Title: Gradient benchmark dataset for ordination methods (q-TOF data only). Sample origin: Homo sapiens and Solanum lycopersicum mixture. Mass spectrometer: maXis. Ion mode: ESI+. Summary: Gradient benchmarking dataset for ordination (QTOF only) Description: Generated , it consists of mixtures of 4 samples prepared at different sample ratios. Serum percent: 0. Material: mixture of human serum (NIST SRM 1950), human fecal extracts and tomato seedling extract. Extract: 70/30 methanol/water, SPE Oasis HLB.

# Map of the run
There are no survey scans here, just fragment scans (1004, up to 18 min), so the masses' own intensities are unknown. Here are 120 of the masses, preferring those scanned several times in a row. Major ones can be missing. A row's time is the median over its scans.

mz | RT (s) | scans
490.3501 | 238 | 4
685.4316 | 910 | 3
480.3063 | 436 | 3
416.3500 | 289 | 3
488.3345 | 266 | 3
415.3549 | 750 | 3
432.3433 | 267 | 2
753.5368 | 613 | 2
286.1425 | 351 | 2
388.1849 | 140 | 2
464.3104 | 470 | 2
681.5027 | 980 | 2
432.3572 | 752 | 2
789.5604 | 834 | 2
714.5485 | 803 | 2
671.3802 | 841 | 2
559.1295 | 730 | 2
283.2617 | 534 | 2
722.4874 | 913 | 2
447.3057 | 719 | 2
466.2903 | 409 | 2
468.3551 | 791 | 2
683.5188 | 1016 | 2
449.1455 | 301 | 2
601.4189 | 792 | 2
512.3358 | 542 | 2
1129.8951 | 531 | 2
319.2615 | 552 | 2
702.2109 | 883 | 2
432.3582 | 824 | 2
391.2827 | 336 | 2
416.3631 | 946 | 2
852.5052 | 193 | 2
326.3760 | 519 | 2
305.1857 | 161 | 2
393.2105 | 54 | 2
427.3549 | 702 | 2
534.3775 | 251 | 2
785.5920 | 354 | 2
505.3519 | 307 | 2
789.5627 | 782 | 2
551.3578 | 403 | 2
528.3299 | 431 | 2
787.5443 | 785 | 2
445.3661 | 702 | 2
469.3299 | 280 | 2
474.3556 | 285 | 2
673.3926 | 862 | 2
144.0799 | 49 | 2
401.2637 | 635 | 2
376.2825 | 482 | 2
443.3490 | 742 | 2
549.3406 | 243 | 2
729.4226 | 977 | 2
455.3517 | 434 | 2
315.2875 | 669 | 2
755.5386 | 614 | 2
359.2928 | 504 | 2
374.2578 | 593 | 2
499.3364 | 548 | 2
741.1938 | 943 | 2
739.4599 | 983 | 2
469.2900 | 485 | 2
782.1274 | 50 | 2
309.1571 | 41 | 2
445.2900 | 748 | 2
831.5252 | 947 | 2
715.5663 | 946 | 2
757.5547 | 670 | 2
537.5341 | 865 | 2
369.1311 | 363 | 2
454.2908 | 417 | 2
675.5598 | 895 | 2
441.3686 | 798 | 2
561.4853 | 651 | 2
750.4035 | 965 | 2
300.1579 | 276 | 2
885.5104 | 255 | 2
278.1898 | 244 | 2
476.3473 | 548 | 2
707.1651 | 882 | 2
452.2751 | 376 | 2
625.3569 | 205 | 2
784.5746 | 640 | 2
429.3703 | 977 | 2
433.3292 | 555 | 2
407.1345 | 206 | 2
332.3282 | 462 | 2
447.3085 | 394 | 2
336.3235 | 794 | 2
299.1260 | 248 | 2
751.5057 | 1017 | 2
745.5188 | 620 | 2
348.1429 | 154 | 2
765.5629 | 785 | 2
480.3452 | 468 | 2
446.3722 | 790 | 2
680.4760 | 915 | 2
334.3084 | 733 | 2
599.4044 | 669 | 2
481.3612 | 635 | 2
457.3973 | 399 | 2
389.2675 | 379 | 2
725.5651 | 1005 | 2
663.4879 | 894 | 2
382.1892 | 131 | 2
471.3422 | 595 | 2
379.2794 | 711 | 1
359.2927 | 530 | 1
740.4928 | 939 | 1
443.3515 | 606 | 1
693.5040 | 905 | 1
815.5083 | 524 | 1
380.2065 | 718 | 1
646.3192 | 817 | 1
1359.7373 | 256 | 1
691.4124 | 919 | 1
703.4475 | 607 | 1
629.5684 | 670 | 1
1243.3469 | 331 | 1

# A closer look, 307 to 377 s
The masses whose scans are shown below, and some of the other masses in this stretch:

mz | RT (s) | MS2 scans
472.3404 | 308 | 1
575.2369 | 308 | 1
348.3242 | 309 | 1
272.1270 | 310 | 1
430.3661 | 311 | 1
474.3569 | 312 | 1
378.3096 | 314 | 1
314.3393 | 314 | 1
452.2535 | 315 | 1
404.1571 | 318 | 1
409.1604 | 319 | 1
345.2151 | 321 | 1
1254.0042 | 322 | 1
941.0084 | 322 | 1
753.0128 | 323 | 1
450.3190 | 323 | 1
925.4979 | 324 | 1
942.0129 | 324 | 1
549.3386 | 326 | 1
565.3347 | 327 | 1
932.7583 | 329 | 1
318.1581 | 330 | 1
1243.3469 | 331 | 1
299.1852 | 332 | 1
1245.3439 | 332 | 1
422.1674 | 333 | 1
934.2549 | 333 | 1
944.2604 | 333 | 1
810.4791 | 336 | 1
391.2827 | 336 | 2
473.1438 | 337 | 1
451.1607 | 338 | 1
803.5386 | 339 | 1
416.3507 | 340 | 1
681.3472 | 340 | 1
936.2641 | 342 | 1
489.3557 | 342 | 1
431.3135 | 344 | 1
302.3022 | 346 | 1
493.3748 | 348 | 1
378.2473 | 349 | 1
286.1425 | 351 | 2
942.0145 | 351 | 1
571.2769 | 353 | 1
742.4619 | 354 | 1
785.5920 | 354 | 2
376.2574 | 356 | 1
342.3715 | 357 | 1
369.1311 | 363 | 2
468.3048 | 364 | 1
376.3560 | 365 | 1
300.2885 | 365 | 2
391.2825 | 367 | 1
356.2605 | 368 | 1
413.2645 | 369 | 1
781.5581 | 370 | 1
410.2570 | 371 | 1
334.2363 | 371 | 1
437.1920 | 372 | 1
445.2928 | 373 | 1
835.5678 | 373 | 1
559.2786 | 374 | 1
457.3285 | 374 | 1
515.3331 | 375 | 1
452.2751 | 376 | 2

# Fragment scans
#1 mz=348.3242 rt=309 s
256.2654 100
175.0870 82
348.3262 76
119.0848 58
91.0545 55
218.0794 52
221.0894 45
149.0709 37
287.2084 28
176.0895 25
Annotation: Tentative composition C23H42NO+.

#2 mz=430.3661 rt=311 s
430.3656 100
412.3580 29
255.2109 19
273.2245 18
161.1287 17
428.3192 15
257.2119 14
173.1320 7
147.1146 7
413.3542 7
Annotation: Ion formula C28H48NO2+; adduct and structure open.

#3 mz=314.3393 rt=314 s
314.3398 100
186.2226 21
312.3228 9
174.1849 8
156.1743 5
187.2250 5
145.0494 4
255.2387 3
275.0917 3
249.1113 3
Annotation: Ion formula C20H44NO+; adduct and structure open. This scan alone may not settle the call.

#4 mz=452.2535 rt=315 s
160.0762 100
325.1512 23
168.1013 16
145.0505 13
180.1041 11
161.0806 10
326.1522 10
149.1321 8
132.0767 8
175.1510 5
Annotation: Tentative composition C26H34N3O4+. This scan alone may not settle the call. Confidence 0.80.
Peak formulas, by exact mass:
132.0767 C4H10N3O2+
149.1321 C11H17+
160.0762 C10H10NO+
168.1013 C9H14NO2+

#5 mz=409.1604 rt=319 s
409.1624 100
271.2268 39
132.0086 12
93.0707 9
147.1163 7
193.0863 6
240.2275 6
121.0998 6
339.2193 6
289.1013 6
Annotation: Ion formula C22H26NaO6+; adduct and structure open. This ion alone may not settle the call.

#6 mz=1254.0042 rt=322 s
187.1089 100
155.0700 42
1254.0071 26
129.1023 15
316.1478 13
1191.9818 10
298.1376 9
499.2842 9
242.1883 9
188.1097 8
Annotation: By mass alone: 155.0700 C8H11O3+, 129.1023 C6H13N2O+. Formula: undetermined. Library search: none.

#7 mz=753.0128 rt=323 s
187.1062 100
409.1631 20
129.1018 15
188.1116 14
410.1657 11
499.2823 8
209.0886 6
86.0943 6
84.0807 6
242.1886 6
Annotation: By mass alone: 129.1018 C6H13N2O+, 84.0807 C5H10N+. Formula: undetermined. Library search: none.

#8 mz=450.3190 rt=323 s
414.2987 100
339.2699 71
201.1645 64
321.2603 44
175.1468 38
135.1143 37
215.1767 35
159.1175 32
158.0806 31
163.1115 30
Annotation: Tentative composition C26H44NO5+. This ion alone may not settle the call.

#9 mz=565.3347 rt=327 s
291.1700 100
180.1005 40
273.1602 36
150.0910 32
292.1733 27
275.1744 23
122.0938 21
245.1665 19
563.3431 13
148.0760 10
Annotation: Tentative composition C32H45N4O5+. This scan alone may not settle the call. Confidence 0.72.
Peak formulas, by exact mass:
148.0760 C9H10NO+
150.0910 C9H12NO+
180.1005 C8H12N4O+•
273.1602 C16H21N2O2+
275.1744 C16H23N2O2+
291.1700 C16H23N2O3+

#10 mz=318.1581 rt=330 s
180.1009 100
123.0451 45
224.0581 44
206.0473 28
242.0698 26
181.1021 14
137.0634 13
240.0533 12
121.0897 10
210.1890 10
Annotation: Formula: undetermined. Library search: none.

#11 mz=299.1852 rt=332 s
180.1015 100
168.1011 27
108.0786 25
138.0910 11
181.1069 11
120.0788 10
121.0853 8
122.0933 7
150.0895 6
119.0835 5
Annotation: By mass alone: 138.0910 C8H12NO+, 121.0853 C5H13O3+. Formula: undetermined. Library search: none.

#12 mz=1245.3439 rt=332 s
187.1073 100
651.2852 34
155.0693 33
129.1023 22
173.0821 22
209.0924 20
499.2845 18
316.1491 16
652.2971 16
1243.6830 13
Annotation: By mass alone: 129.1023 C6H13N2O+. Formula: undetermined. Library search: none.

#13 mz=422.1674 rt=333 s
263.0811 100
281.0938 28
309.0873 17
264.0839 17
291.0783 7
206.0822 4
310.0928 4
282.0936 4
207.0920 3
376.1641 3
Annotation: Likely formula C23H23N3O5 ([M+H]+, ion C23H24N3O5+). Confidence 0.89.
Chance of each structure for C23H23N3O5 [M+H]+:
CC(C)CC(NC(=O)c1cc2c([nH]c3ccccc32)c(-c2ccc(CO)o2)n1)C(=O)O (in silico): 11%
CCC(C)C(NC(=O)c1cc2c([nH]c3ccccc32)c(-c2ccc(CO)o2)n1)C(=O)O (in silico): 8%
something else: 81%
Peak formulas, by exact mass:
263.0811 C16H11N2O2+ (loss of C7H13NO3)
309.0873 C17H13N2O4+ (loss of C6H11NO)

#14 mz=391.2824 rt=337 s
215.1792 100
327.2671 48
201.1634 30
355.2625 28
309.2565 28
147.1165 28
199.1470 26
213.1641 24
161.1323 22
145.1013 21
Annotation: Level 2: 12-Ketolithocholic acid | C24H38O4 | [M+H]+ | C1C(=O)C2(C)C(C(C)CCC(=O)O)CCC2C2CCC3CC(O)CCC3(C)C12. (Lipids and lipid-like molecules > Steroids and steroid derivatives).
Peak formulas, by exact mass:
145.1013 C11H13+
147.1165 C11H15+
161.1323 C12H17+
199.1470 C15H19+ (loss of C9H20O4)
201.1634 C15H21+ (loss of C9H18O4)
213.1641 C16H21+ (loss of C8H18O4)
215.1792 C16H23+ (loss of C8H16O4)
309.2565 C23H33+
327.2671 C23H35O+ (loss of CH2O2 + H2O)
355.2625 C24H35O2+ (loss of 2 H2O)

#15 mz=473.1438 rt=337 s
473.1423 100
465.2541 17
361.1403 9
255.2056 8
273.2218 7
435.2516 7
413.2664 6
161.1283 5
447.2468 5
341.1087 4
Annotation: Ion formula C22H27ClN2NaO6+; adduct and structure open. This ion alone may not settle the call.

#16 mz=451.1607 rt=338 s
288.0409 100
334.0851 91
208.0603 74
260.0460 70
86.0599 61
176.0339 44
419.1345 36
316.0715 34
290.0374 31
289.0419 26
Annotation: [M+H]+ of C22H27ClN2O6; a weak lead is N-acetylamlodipine, CCOC(=O)C1=C(COCCNC(C)=O)NC(C)=C(C(=O)OC)C1c1ccccc1Cl or something close to it. Confidence 0.51.
Chance of each structure for C22H27ClN2O6 [M+H]+:
N-acetylamlodipine, CCOC(=O)C1=C(COCCNC(C)=O)NC(C)=C(C(=O)OC)C1c1ccccc1Cl: 44%
something else: 56%
Peak formulas, by exact mass:
86.0599 C4H8NO+
176.0339 C9H6NO3+
208.0603 C10H10NO4+
260.0460 C14H11ClNO2+ (loss of C8H17NO4)
288.0409 C15H11ClNO3+ (loss of C7H17NO3)
316.0715 C17H15ClNO3+ (loss of C5H13NO3)
334.0851 C20H15ClN2O+•
419.1345 C21H24ClN2O5+ (loss of CH4O)

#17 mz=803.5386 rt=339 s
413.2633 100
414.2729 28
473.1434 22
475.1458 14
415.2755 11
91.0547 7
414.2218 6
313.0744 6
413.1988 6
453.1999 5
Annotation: Comes out with scan 14, and together they fit one molecule, C24H38O4, as [M+H]+ there and [2M+Na]+ here. The ion is then C48H76NaO8+.

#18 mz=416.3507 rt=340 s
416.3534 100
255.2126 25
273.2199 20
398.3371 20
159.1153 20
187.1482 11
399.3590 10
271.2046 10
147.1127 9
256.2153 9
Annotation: Ion formula C27H46NO2+; adduct and structure open.

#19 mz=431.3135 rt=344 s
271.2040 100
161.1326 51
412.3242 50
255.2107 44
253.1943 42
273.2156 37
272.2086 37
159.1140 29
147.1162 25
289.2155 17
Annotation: Ion formula C27H43O4+; adduct and structure open. Confidence 0.97. Class: Steroids and steroid derivatives. This scan alone may not settle the call.
Peak formulas, by exact mass:
147.1162 C11H15+
161.1326 C12H17+
253.1943 C19H25+ (loss of C8H18O4)
255.2107 C19H27+ (loss of C8H16O4)
271.2040 C19H27O+ (loss of C8H16O3)
289.2155 C19H29O2+ (loss of C8H14O2)

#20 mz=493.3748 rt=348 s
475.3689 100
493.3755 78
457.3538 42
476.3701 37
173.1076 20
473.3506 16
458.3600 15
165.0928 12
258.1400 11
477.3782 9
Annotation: Tentative composition C32H49N2O2+. Confidence 0.56.
Peak formulas, by exact mass:
173.1076 C11H13N2+
258.1400 C20H18+•
475.3689 C32H47N2O+ (loss of H2O)
493.3755 C32H49N2O2+ (precursor)

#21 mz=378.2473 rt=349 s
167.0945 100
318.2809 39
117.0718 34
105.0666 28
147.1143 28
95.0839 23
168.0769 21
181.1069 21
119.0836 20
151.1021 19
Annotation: Formula: undetermined. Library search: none.

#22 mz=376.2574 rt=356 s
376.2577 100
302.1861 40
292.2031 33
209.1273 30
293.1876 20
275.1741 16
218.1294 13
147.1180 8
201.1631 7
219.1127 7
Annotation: [M+H]+ of C21H33N3O3; a weak lead is CC(C)(C)C(=O)Nc1cc(NC(=O)C(C)(C)C)cc(NC(=O)C(C)(C)C)c1 or something close to it. Confidence 0.52. Class: Benzene and substituted derivatives.
Chance of each structure for C21H33N3O3 [M+H]+:
CC(C)(C)C(=O)Nc1cc(NC(=O)C(C)(C)C)cc(NC(=O)C(C)(C)C)c1: 39%
something else: 61%
Peak formulas, by exact mass:
201.1631 C15H21+ (loss of C6H13N3O3)
209.1273 C11H17N2O2+ (loss of C10H17NO)
218.1294 C14H18O2+•
219.1127 C12H15N2O2+ (loss of C9H19NO)
275.1741 C16H23N2O2+ (loss of C5H11NO)
292.2031 C18H28O3+•
293.1876 C19H23N3+•
302.1861 C17H24N3O2+ (loss of C4H10O)
376.2577 C21H34N3O3+ (precursor)

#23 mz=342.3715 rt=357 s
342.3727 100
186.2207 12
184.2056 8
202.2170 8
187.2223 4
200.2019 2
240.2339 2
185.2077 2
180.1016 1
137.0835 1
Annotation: Likely formula C22H48NO ([M]+, ion C22H48NO+). This scan alone may not settle the call. Confidence 0.88.
Chance of each structure for C22H48NO [M]+:
CCCCCCCCCC[N+](C)(C)CCCCCCCCCCO (in silico): 16%
decyl-(2-hydroxydecyl)-dimethylazanium, CCCCCCCCCC[N+](C)(C)CC(O)CCCCCCCC: 5%
something else: 79%
Peak formulas, by exact mass:
184.2056 C12H26N+ (loss of C10H22O)
186.2207 C12H28N+ (loss of C10H20O)
202.2170 C12H28NO+ (loss of C10H20)
342.3727 C22H48NO+ (precursor)

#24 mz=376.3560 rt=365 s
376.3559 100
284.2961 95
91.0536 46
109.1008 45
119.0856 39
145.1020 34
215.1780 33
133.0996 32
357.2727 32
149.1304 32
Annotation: By mass alone: 119.0856 C9H11+, 109.1008 C8H13+, 91.0536 C7H7+. Formula: undetermined. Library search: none.

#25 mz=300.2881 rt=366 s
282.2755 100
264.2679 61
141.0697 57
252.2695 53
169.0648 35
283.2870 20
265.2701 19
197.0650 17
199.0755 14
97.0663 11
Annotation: Ion formula C18H38NO2+; adduct and structure open.

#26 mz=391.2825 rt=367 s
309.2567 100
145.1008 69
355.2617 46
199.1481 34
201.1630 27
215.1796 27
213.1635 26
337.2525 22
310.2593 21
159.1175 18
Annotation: Neutral formula C24H38O4 ([M+H]+); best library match 12-Ketolithocholic acid, SMILES CC12C(=O)CC3C(CCC4CC(O)CCC43C)C1CCC2C(C)CCC(=O)O. Compound class: Lipids and lipid-like molecules > Steroids and steroid derivatives.
Peak formulas, by exact mass:
145.1008 C11H13+
199.1481 C15H19+ (loss of C9H20O4)
201.1630 C15H21+ (loss of C9H18O4)
213.1635 C16H21+ (loss of C8H18O4)
215.1796 C16H23+ (loss of C8H16O4)
309.2567 C23H33+
337.2525 C24H33O+ (loss of 3 H2O)
355.2617 C24H35O2+ (loss of 2 H2O)

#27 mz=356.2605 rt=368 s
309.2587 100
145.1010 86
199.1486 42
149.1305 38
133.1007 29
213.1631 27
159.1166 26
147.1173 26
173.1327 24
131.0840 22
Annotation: By mass alone: 173.1327 C13H17+, 145.1010 C11H13+, 133.1007 C10H13+. Formula: undetermined. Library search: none.

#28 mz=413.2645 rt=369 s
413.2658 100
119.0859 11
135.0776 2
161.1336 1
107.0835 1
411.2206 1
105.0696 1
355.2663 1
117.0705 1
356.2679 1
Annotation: Comes out with scan 26, and together they fit one molecule, C24H38O4, as [M+H]+ there and [M+Na]+ here. The ion is then C24H38NaO4+.
Chance of each structure for C24H38O4 [M+Na]+:
3a,7k-chenodeoxy-cholic-acid, CC(CCC(=O)O)C1CCC2C3C(=O)CC4CC(O)CCC4(C)C3CCC12C: 10%
Apocholic acid, CC(CCC(=O)O)C1CCC2=C3CCC4CC(O)CCC4(C)C3CC(O)C21C: 6%
12-Ketolithocholic acid, CC(CCC(=O)O)C1CCC2C3CCC4CC(O)CCC4(C)C3CC(=O)C12C: 6%
7alpha-hydroxy-3-oxo-5beta-cholan-24-oate, CC(CCC(=O)O)C1CCC2C3C(O)CC4CC(=O)CCC4(C)C3CCC12C: 5%
something else: 73%
Peak formulas, by exact mass:
105.0696 C8H9+
117.0705 C9H9+
119.0859 C9H11+
135.0776 C7H12NaO+
413.2658 C24H38NaO4+ (precursor)

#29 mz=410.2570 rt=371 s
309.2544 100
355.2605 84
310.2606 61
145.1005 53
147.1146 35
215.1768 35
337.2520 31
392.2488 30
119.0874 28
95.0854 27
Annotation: By mass alone: 145.1005 C11H13+, 95.0854 C7H11+. Formula: undetermined. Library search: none.

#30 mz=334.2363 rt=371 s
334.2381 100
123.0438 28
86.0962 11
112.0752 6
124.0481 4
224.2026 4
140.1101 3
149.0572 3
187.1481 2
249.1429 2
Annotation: Ion formula C20H32NO3+; adduct and structure open. This scan alone may not settle the call. Confidence 0.97.
Peak formulas, by exact mass:
86.0962 C5H12N+
112.0752 C6H10NO+
123.0438 C7H7O2+
187.1481 C14H19+ (loss of C6H13NO3)
334.2381 C20H32NO3+ (precursor)

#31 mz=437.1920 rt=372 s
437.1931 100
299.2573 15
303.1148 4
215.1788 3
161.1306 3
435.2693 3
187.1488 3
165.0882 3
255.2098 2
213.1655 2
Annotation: Tentative composition C24H30NaO6+.

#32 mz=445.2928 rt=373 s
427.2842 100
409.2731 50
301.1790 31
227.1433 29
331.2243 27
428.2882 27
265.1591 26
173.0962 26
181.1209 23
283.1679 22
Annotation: Likely formula C27H40O5 ([M+H]+, ion C27H41O5+). Confidence 0.88.
Chance of each structure for C27H40O5 [M+H]+:
CC1CCC2(OC1)OC1CC3C4CCC5=CC(O)C(O)CC5(C)C4CC(=O)C3(C)C1C2C: 10%
CC1CCC2(OC1)OC1CC3C4CCC5CC(=O)CCC5(C)C4CC(=O)C3(C)C1(O)C2C: 5%
something else: 85%
Peak formulas, by exact mass:
173.0962 C12H13O+
181.1209 C11H17O2+
227.1433 C16H19O+
283.1679 C19H23O2+ (loss of C8H18O3)
301.1790 C19H25O3+ (loss of C8H16O2)
409.2731 C27H37O3+ (loss of 2 H2O)
427.2842 C27H39O4+ (loss of H2O)

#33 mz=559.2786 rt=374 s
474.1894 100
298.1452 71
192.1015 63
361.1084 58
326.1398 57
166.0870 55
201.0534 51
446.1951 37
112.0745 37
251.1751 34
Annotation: Formula: undetermined. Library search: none.

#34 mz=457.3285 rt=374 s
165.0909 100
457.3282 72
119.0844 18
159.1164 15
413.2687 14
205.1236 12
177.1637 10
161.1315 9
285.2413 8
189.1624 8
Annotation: Likely formula C29H44O4 ([M+H]+, ion C29H45O4+). Confidence 0.77. Class: Prenol lipids.
Chance of each structure for C29H44O4 [M+H]+:
CC(=CCCC(C)=CCCC1(C)CCc2c(C)c(O)c(C)c(C)c2O1)CCC=C(CO)CO: 40%
something else: 60%
Peak formulas, by exact mass:
119.0844 C9H11+
159.1164 C12H15+
161.1315 C12H17+
165.0909 C10H13O2+
177.1637 C13H21+
189.1624 C14H21+
285.2413 C17H33O3+ (loss of C12H12O)
413.2687 C26H37O4+ (loss of C3H8)
457.3282 C29H45O4+ (precursor)

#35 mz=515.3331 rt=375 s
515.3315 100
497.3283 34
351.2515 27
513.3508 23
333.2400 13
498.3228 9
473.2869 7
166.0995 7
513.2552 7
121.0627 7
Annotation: Tentative composition C29H48NaO6+. This scan alone may not settle the call.

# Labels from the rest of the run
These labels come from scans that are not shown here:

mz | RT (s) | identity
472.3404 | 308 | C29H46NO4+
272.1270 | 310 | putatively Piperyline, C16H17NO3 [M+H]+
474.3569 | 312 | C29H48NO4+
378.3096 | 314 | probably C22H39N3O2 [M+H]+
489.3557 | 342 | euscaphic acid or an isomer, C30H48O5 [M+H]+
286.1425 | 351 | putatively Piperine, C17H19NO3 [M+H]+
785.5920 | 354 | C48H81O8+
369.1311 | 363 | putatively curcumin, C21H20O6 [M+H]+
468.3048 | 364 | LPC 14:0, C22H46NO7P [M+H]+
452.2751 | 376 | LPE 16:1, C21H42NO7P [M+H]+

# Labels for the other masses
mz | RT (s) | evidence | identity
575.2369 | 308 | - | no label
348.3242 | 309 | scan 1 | tentatively C23H42NO+
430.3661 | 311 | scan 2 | probably C28H48NO2+
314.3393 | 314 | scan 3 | probably C20H44NO+
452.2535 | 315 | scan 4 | tentatively C26H34N3O4+
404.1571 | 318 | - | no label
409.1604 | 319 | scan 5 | probably C22H26NaO6+
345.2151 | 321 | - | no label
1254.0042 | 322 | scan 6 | no label
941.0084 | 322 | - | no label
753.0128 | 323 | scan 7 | no label
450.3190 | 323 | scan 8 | tentatively C26H44NO5+
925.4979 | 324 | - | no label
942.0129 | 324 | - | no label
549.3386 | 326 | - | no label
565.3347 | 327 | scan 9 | tentatively C32H45N4O5+
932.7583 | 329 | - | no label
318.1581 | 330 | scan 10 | no label
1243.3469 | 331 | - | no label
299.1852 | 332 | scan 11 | no label
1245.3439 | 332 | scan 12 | no label
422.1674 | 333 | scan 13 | probably C23H23N3O5 [M+H]+
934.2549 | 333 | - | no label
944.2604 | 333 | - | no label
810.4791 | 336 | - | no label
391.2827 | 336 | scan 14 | putatively 12-Ketolithocholic acid, C24H38O4 [M+H]+
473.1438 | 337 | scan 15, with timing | probably [M+Na]+ of the molecule that gives 451.1607 (tentatively N-acetylamlodipine or an isomer)
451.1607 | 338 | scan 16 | tentatively N-acetylamlodipine or an isomer, C22H27ClN2O6 [M+H]+
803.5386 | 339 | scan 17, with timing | probably [2M+Na]+ of the molecule that gives 391.2827 (putatively 12-Ketolithocholic acid)
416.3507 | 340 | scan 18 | probably C27H46NO2+
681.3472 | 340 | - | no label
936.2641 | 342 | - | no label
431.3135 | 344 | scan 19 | probably C27H43O4+
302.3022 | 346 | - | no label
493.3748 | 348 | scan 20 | tentatively C32H49N2O2+
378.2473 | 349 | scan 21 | no label
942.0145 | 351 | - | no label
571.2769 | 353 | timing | probably [2M+H]+ of the molecule that gives 286.1425 (putatively Piperine)
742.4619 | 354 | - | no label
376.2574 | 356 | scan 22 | tentatively CC(C)(C)C(=O)Nc1cc(NC(=O)C(C)(C)C)cc(NC(=O)C(C)(C)C)c1 or an isomer, C21H33N3O3 [M+H]+, usually a lab contaminant
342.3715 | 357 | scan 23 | probably C22H48NO [M]+
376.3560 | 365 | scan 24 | no label
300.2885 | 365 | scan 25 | probably C18H38NO2+
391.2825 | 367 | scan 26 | putatively 12-Ketolithocholic acid, C24H38O4 [M+H]+
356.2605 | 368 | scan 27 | no label
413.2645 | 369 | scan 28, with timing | probably [M+Na]+ of the molecule that gives 391.2825 (putatively 12-Ketolithocholic acid)
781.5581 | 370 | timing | probably [2M+H]+ of the molecule that gives 391.2825 (putatively 12-Ketolithocholic acid)
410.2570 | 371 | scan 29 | no label
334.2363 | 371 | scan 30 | probably C20H32NO3+
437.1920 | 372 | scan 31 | tentatively C24H30NaO6+
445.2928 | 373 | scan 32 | probably C27H40O5 [M+H]+
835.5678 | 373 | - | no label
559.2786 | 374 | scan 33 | no label
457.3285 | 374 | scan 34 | probably C29H44O4 [M+H]+
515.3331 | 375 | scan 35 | tentatively C29H48NaO6+

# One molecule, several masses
- At 336 s, 2 masses probably come from one molecule, putatively 12-Ketolithocholic acid (C24H38O4): 391.2827 [M+H]+ and 803.5386 [2M+Na]+.
- At 338 s, 2 masses probably come from one molecule, tentatively N-acetylamlodipine or an isomer (C22H27ClN2O6): 451.1607 [M+H]+ and 473.1438 [M+Na]+.
- At 351 s, 2 masses probably come from one molecule, putatively Piperine (C17H19NO3): 286.1425 [M+H]+ and 571.2769 [2M+H]+.
- At 367 s, 3 masses probably come from one molecule, putatively 12-Ketolithocholic acid (C24H38O4): 391.2825 [M+H]+, 413.2645 [M+Na]+ and 781.5581 [2M+H]+.